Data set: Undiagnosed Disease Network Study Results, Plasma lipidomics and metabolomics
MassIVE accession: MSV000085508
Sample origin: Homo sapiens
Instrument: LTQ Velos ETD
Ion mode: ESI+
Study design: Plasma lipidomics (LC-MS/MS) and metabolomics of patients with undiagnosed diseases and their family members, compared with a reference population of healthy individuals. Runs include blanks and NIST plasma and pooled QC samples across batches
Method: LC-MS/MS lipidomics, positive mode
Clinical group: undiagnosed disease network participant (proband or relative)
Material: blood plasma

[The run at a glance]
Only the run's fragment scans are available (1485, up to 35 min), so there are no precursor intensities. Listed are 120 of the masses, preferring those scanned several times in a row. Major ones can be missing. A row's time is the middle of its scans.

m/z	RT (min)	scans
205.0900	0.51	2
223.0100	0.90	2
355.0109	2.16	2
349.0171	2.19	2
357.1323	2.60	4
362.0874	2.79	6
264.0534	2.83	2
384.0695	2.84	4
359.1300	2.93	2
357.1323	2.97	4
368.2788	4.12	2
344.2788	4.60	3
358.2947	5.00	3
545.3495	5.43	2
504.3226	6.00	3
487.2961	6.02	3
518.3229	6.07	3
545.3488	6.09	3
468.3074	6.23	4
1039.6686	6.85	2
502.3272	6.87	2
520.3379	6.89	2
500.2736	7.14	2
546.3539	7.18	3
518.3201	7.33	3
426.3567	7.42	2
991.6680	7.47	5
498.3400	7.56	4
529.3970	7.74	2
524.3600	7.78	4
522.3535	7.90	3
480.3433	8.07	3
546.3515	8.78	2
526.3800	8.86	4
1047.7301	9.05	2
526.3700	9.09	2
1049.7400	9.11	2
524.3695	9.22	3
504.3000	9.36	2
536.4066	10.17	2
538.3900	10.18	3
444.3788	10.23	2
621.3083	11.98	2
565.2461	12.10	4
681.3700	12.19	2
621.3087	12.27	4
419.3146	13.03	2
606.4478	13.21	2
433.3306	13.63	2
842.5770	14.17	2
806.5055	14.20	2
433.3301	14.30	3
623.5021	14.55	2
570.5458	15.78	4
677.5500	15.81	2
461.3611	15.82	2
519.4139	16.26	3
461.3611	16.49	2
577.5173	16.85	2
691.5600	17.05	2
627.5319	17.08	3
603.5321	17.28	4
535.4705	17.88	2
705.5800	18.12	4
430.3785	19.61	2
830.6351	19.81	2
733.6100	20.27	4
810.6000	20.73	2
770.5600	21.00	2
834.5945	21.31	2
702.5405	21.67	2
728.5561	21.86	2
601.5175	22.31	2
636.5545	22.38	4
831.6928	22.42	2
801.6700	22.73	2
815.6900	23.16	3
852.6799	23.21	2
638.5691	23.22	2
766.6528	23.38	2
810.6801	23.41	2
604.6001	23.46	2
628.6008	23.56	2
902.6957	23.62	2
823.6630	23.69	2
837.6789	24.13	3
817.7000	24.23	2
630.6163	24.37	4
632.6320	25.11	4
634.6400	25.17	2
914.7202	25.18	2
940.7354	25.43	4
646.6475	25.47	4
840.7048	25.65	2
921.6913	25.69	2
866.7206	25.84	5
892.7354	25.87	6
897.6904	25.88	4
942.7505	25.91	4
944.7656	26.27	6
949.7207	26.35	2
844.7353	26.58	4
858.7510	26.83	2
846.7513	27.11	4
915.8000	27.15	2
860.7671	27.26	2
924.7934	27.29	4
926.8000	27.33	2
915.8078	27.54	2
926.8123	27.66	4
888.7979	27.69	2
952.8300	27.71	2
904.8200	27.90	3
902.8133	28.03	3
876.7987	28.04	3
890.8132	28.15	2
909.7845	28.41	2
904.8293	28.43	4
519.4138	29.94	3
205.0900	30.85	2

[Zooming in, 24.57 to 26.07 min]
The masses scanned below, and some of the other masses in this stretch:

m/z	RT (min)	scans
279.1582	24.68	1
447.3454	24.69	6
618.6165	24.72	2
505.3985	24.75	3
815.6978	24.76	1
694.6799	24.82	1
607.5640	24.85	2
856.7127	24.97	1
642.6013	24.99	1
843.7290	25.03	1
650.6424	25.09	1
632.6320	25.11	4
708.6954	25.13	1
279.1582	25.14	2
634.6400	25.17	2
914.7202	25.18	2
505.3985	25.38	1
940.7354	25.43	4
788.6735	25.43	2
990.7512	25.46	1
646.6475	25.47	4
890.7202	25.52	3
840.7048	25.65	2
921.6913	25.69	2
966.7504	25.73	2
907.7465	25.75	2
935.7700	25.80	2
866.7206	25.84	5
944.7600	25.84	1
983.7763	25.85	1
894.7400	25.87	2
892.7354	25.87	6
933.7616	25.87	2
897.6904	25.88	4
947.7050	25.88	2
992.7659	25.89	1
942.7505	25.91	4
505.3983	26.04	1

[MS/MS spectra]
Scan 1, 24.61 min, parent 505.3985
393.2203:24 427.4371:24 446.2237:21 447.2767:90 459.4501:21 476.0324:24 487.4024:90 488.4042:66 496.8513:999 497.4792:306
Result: Best ion formula, uncertain: C30H53N2O4+. This scan alone may not settle the call. Much of the strong signal is not assigned to this ion.

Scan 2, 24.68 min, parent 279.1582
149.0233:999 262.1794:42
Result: Likely formula C16H22O4 ([M+H]+, ion C16H23O4+). Estimated probability 0.98. Class: Benzene and substituted derivatives.
Assigned peaks: m/z 149.0233 C8H5O3+

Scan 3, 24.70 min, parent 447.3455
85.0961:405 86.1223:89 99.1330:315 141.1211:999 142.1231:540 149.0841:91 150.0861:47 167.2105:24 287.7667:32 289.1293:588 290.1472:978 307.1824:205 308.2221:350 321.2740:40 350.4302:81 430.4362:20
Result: Best ion formula, uncertain: C28H47O4+. This scan alone may not settle the call. Much of the strong signal is not assigned to this ion.

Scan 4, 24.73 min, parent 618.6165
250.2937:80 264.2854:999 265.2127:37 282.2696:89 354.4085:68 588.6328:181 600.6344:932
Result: Best ion formula, uncertain: C41H80NO2+. This scan alone may not settle the call. Much of the strong signal is not assigned to this ion.

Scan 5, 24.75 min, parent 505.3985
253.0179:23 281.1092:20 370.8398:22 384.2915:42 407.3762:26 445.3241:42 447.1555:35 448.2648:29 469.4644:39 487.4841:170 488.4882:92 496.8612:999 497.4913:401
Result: Best ion formula, uncertain: C30H53N2O4+. This scan alone may not settle the call. Much of the strong signal is not assigned to this ion.

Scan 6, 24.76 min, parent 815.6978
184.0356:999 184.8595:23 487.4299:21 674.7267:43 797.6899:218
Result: Best ion formula, uncertain: C47H96N2O6P+.

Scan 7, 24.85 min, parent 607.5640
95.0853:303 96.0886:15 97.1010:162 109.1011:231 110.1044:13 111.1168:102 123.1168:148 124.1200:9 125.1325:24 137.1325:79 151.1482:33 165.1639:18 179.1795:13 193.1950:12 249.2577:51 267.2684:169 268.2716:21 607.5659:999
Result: The ion is C39H75O4+. Estimated probability 1.00. Class: Glycerolipids.
Assigned peaks: m/z 95.0853 C7H11+ | m/z 97.1010 C7H13+ | m/z 109.1011 C8H13+ | m/z 111.1168 C8H15+ | m/z 123.1168 C9H15+ | m/z 125.1325 C9H17+ | m/z 137.1325 C10H17+ | m/z 151.1482 C11H19+ | m/z 165.1639 C12H21+ | m/z 179.1795 C13H23+ | m/z 249.2577 C18H33+ | m/z 267.2684 C18H35O+ | m/z 607.5659 precursor

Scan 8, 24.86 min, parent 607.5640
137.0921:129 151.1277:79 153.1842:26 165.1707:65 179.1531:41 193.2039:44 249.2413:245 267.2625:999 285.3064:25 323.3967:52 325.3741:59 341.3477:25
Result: The ion is C39H75O4+. This scan alone may not settle the call.

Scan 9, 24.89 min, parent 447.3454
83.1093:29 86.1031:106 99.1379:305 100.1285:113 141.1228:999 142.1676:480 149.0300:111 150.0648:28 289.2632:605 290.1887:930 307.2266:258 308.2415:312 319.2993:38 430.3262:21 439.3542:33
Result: Best ion formula, uncertain: C28H47O4+. This scan alone may not settle the call. Much of the strong signal is not assigned to this ion.

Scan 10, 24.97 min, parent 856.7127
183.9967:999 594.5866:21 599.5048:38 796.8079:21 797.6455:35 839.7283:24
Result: Best ion formula, uncertain: C50H99NO7P+. This scan alone may not settle the call. Much of the strong signal is not assigned to this ion.

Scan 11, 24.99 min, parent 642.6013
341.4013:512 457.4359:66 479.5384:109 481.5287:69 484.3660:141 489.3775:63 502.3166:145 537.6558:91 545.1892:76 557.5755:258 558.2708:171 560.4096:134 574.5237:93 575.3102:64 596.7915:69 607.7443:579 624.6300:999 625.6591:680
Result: Best ion formula, uncertain: C39H80NO5+. This scan alone may not settle the call.

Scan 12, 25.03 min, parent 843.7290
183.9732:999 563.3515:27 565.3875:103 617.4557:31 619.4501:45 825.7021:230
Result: Best ion formula, uncertain: C49H100N2O6P+. This scan alone may not settle the call. Much of the strong signal is not assigned to this ion.

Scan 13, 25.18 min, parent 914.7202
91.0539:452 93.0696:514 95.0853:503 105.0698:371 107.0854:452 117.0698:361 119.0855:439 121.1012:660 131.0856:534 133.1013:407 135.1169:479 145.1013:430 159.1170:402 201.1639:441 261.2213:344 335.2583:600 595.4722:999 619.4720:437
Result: Level 3: TG 56:11 | C59H92O6 | [M+NH4]+.
Assigned peaks: m/z 91.0539 C7H7+ | m/z 93.0696 C7H9+ | m/z 95.0853 C7H11+ | m/z 105.0698 C8H9+ | m/z 107.0854 C8H11+ | m/z 117.0698 C9H9+ | m/z 119.0855 C9H11+ | m/z 121.1012 C9H13+ | m/z 131.0856 C10H11+ | m/z 133.1013 C10H13+ | m/z 135.1169 C10H15+ | m/z 145.1013 C11H13+ | m/z 159.1170 C12H15+ | m/z 201.1639 C15H21+ | m/z 261.2213 C18H29O+ | m/z 335.2583 C21H35O3+ | m/z 595.4722 C39H63O4+ | m/z 619.4720 C41H63O4+

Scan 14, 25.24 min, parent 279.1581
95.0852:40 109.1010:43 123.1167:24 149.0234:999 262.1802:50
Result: Tentatively Dibutyl phthalate, CCCCOC(=O)c1ccccc1C(=O)OCCCC or a related isomer (C16H22O4, [M+H]+). Estimated probability 0.52. Class: Benzene and substituted derivatives.
Assigned peaks: m/z 109.1010 C8H13+ | m/z 149.0234 C8H5O3+

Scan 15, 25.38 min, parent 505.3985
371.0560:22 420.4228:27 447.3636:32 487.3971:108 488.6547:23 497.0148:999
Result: Best ion formula, uncertain: C30H53N2O4+. This scan alone may not settle the call. Much of the strong signal is not assigned to this ion.

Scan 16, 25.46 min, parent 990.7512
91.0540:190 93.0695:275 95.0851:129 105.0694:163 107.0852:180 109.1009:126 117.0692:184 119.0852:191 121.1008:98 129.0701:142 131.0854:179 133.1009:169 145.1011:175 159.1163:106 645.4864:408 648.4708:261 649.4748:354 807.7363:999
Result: Likely formula C65H96O6 ([M+NH4]+, ion C65H100NO6+). Estimated probability 0.98. Class: Glycerolipids.
Assigned peaks: m/z 91.0540 C7H7+ | m/z 93.0695 C7H9+ | m/z 95.0851 C7H11+ | m/z 105.0694 C8H9+ | m/z 107.0852 C8H11+ | m/z 109.1009 C8H13+ | m/z 117.0692 C9H9+ | m/z 119.0852 C9H11+ | m/z 121.1008 C9H13+ | m/z 129.0701 C10H9+ | m/z 131.0854 C10H11+ | m/z 133.1009 C10H13+ | m/z 145.1011 C11H13+ | m/z 159.1163 C12H15+ | m/z 645.4864 C43H65O4+ | m/z 648.4708 C42H64O5+• | m/z 807.7363 C58H95O+

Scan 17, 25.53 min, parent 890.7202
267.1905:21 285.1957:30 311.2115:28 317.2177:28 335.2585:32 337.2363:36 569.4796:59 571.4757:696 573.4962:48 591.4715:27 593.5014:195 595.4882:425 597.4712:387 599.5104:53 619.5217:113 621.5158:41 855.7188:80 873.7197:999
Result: Best ion formula, uncertain: C57H96NO6+. Estimated probability 0.80. Class: Glycerolipids.
Assigned peaks: m/z 571.4757 C40H61NO+• | m/z 593.5014 C36H67NO5+• | m/z 873.7197 C57H95NO5+•

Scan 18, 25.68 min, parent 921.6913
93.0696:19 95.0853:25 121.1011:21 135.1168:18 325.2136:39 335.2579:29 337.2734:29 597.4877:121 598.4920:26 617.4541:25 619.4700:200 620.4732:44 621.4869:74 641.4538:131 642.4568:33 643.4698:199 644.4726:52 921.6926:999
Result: Best ion formula, uncertain: C59H94NaO6+.
Assigned peaks: m/z 93.0696 C7H9+ | m/z 95.0853 C7H11+ | m/z 121.1011 C9H13+ | m/z 135.1168 C10H15+ | m/z 325.2136 C20H30NaO2+ | m/z 335.2579 C21H35O3+ | m/z 337.2734 C21H37O3+ | m/z 921.6926 precursor

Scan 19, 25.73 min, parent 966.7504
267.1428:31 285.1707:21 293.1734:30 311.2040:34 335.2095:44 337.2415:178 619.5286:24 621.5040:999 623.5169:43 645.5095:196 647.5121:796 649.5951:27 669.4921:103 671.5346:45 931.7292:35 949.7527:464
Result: Best ion formula, uncertain: C63H100NO6+. Estimated probability 0.85.
Assigned peaks: m/z 337.2415 C23H31NO+• | m/z 621.5040 C45H65O+ | m/z 623.5169 C45H67O+ | m/z 645.5095 C40H69O6+ | m/z 647.5121 C39H69NO6+• | m/z 669.4921 C41H67NO6+• | m/z 949.7527 C63H99NO5+•

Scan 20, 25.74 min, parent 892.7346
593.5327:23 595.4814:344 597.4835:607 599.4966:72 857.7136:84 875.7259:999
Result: Best ion formula, uncertain: C57H98NO6+. This scan alone may not settle the call. Much of the strong signal is not assigned to this ion.

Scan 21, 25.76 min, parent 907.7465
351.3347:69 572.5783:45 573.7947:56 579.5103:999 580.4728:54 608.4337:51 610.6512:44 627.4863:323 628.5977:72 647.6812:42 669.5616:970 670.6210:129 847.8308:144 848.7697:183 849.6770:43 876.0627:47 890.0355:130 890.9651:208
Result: Best ion formula, uncertain: C57H99N2O6+. Another ion of the same compound would help confirm this.

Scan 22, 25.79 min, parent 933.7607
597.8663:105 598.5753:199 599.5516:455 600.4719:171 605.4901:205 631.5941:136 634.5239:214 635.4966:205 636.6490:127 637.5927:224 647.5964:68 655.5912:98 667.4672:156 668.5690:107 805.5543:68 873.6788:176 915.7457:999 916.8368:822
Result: Best ion formula, uncertain: C59H101N2O6+. Another ion of the same compound would help confirm this. Estimated probability 0.75.
Assigned peaks: m/z 598.5753 C37H76NO4+ | m/z 600.4719 C38H64O5+• | m/z 631.5941 C44H75N2+ | m/z 634.5239 C38H70N2O5+• | m/z 635.4966 C37H67N2O6+ | m/z 637.5927 C44H77O2+ | m/z 655.5912 C46H75N2+ | m/z 667.4672 C40H63N2O6+ | m/z 873.6788 C56H91NO6+•

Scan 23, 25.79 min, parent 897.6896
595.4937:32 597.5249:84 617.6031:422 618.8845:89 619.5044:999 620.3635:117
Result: Best ion formula, uncertain: C57H94NaO6+. Estimated probability 0.59.
Assigned peaks: m/z 597.5249 C40H69O3+ | m/z 617.6031 C45H77+ | m/z 619.5044 C40H68NaO3+

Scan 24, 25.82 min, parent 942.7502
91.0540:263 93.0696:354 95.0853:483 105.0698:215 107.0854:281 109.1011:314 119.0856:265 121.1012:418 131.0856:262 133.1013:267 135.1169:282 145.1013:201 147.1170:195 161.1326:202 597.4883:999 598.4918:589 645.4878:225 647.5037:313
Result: [M+NH4]+ of TG 58:11, C61H96O6 (rule-based lipid annotation).
Assigned peaks: m/z 91.0540 C7H7+ | m/z 93.0696 C7H9+ | m/z 95.0853 C7H11+ | m/z 105.0698 C8H9+ | m/z 107.0854 C8H11+ | m/z 109.1011 C8H13+ | m/z 119.0856 C9H11+ | m/z 121.1012 C9H13+ | m/z 131.0856 C10H11+ | m/z 133.1013 C10H13+ | m/z 135.1169 C10H15+ | m/z 145.1013 C11H13+ | m/z 147.1170 C11H15+ | m/z 161.1326 C12H17+ | m/z 597.4883 C39H65O4+ | m/z 598.4918 C39H66O4+• | m/z 645.4878 C43H65O4+ | m/z 647.5037 C43H67O4+

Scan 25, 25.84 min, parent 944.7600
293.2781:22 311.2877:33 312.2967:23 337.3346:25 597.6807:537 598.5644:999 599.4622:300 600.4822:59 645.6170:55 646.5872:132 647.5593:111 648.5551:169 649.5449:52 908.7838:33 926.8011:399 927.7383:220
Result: Best ion formula, uncertain: C61H100NO6+. The selected precursor is its M+2 isotope peak.

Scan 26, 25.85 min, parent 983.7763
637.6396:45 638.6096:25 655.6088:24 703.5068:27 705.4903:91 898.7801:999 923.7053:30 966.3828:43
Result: The ion is C63H103N2O6+. Another ion of the same compound would help confirm this. Estimated probability 0.97.
Assigned peaks: m/z 637.6396 C44H81N2+ | m/z 898.7801 C61H102O4+•

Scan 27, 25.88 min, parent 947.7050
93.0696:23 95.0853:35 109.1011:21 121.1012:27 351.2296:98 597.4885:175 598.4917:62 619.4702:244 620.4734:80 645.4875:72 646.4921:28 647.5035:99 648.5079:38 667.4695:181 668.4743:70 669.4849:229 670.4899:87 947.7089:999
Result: Comes out with scan 24, and the two masses fit one molecule, C61H96O6, as [M+NH4]+ there and [M+Na]+ here. The ion is then C61H96NaO6+.
Assigned peaks: m/z 93.0696 C7H9+ | m/z 95.0853 C7H11+ | m/z 109.1011 C8H13+ | m/z 121.1012 C9H13+ | m/z 597.4885 C39H65O4+ | m/z 947.7089 precursor

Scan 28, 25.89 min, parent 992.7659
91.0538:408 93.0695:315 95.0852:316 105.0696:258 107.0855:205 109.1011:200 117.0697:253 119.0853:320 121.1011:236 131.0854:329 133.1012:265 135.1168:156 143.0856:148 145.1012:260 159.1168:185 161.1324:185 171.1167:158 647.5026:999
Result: triacylglycerol; TG 62:14; C65H98O6; [M+NH4]+. Sum composition; the individual chains are not resolved.
Assigned peaks: m/z 91.0538 C7H7+ | m/z 93.0695 C7H9+ | m/z 95.0852 C7H11+ | m/z 105.0696 C8H9+ | m/z 107.0855 C8H11+ | m/z 109.1011 C8H13+ | m/z 117.0697 C9H9+ | m/z 119.0853 C9H11+ | m/z 121.1011 C9H13+ | m/z 131.0854 C10H11+ | m/z 133.1012 C10H13+ | m/z 135.1168 C10H15+ | m/z 143.0856 C11H11+ | m/z 145.1012 C11H13+ | m/z 159.1168 C12H15+ | m/z 161.1324 C12H17+ | m/z 171.1167 C13H15+ | m/z 647.5026 C43H67O4+

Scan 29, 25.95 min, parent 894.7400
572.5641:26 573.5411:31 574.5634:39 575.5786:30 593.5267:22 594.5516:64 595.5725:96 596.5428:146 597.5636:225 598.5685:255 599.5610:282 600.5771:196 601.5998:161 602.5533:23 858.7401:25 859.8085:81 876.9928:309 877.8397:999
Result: Best ion formula, uncertain: C57H98NO6+. The selected precursor is its M+2 isotope peak.

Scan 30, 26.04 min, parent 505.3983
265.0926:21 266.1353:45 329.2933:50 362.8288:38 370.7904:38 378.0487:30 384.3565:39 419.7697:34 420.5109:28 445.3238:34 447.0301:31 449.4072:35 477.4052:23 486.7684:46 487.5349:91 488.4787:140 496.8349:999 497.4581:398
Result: Likely siloxane background ion. This scan alone may not settle the call. Estimated probability 0.93.

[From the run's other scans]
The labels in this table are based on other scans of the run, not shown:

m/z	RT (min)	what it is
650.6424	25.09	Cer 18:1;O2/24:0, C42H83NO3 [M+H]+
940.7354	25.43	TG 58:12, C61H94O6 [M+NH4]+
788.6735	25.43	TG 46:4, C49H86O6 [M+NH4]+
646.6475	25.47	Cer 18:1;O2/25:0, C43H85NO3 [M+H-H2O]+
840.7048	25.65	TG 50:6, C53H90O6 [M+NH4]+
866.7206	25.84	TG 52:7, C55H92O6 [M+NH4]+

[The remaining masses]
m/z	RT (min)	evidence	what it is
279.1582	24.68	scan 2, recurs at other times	probably C16H22O4 [M+H]+ (perhaps background, or a peak's tail)
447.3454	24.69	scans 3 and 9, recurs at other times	tentatively C28H47O4+ (the spectrum may be mixed) (perhaps background, or a peak's tail)
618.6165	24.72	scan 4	tentatively C41H80NO2+ (the spectrum may be mixed)
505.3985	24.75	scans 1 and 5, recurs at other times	tentatively C30H53N2O4+ (the spectrum may be mixed) (perhaps background, or a peak's tail)
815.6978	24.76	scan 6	tentatively C47H96N2O6P+
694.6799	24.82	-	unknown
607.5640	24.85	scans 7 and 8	C39H75O4+
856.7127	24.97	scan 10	tentatively C50H99NO7P+ (the spectrum may be mixed)
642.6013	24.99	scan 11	tentatively C39H80NO5+
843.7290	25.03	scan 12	tentatively C49H100N2O6P+ (the spectrum may be mixed)
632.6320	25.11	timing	probably [M+H-H2O]+ of the molecule that gives 650.6424 (Cer 18:1;O2/24:0)
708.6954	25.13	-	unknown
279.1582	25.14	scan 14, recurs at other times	tentatively Dibutyl phthalate or an isomer, C16H22O4 [M+H]+, usually a lab contaminant (perhaps background, or a peak's tail)
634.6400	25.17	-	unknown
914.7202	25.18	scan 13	TG 56:11, C59H92O6 [M+NH4]+
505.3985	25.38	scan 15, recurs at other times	tentatively C30H53N2O4+ (the spectrum may be mixed) (perhaps background, or a peak's tail)
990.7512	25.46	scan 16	probably C65H96O6 [M+NH4]+
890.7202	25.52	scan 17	tentatively C57H96NO6+
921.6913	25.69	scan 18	tentatively C59H94NaO6+
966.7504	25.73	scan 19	tentatively C63H100NO6+
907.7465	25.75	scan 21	tentatively C57H99N2O6+
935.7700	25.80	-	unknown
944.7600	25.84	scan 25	perhaps an isotope peak of C61H100NO6+
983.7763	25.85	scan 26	probably C63H103N2O6+
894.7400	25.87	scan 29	perhaps an isotope peak of C57H98NO6+
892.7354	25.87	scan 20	tentatively C57H98NO6+ (the spectrum may be mixed)
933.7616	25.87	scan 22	tentatively C59H101N2O6+
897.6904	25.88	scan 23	tentatively C57H94NaO6+
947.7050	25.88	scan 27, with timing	probably [M+Na]+ of the molecule that gives 942.7505 (TG 58:11)
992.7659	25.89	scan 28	TG 62:14, C65H98O6 [M+NH4]+
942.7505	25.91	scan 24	TG 58:11, C61H96O6 [M+NH4]+
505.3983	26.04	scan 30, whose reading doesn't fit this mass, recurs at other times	unknown (perhaps background, or a peak's tail)

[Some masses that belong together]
- At 25.09 min, 2 masses probably come from one molecule, Cer 18:1;O2/24:0 (C42H83NO3): 650.6424 [M+H]+ and 632.6320 [M+H-H2O]+.
- At 25.91 min, 2 masses probably come from one molecule, TG 58:11 (C61H96O6): 942.7505 [M+NH4]+ and 947.7050 [M+Na]+.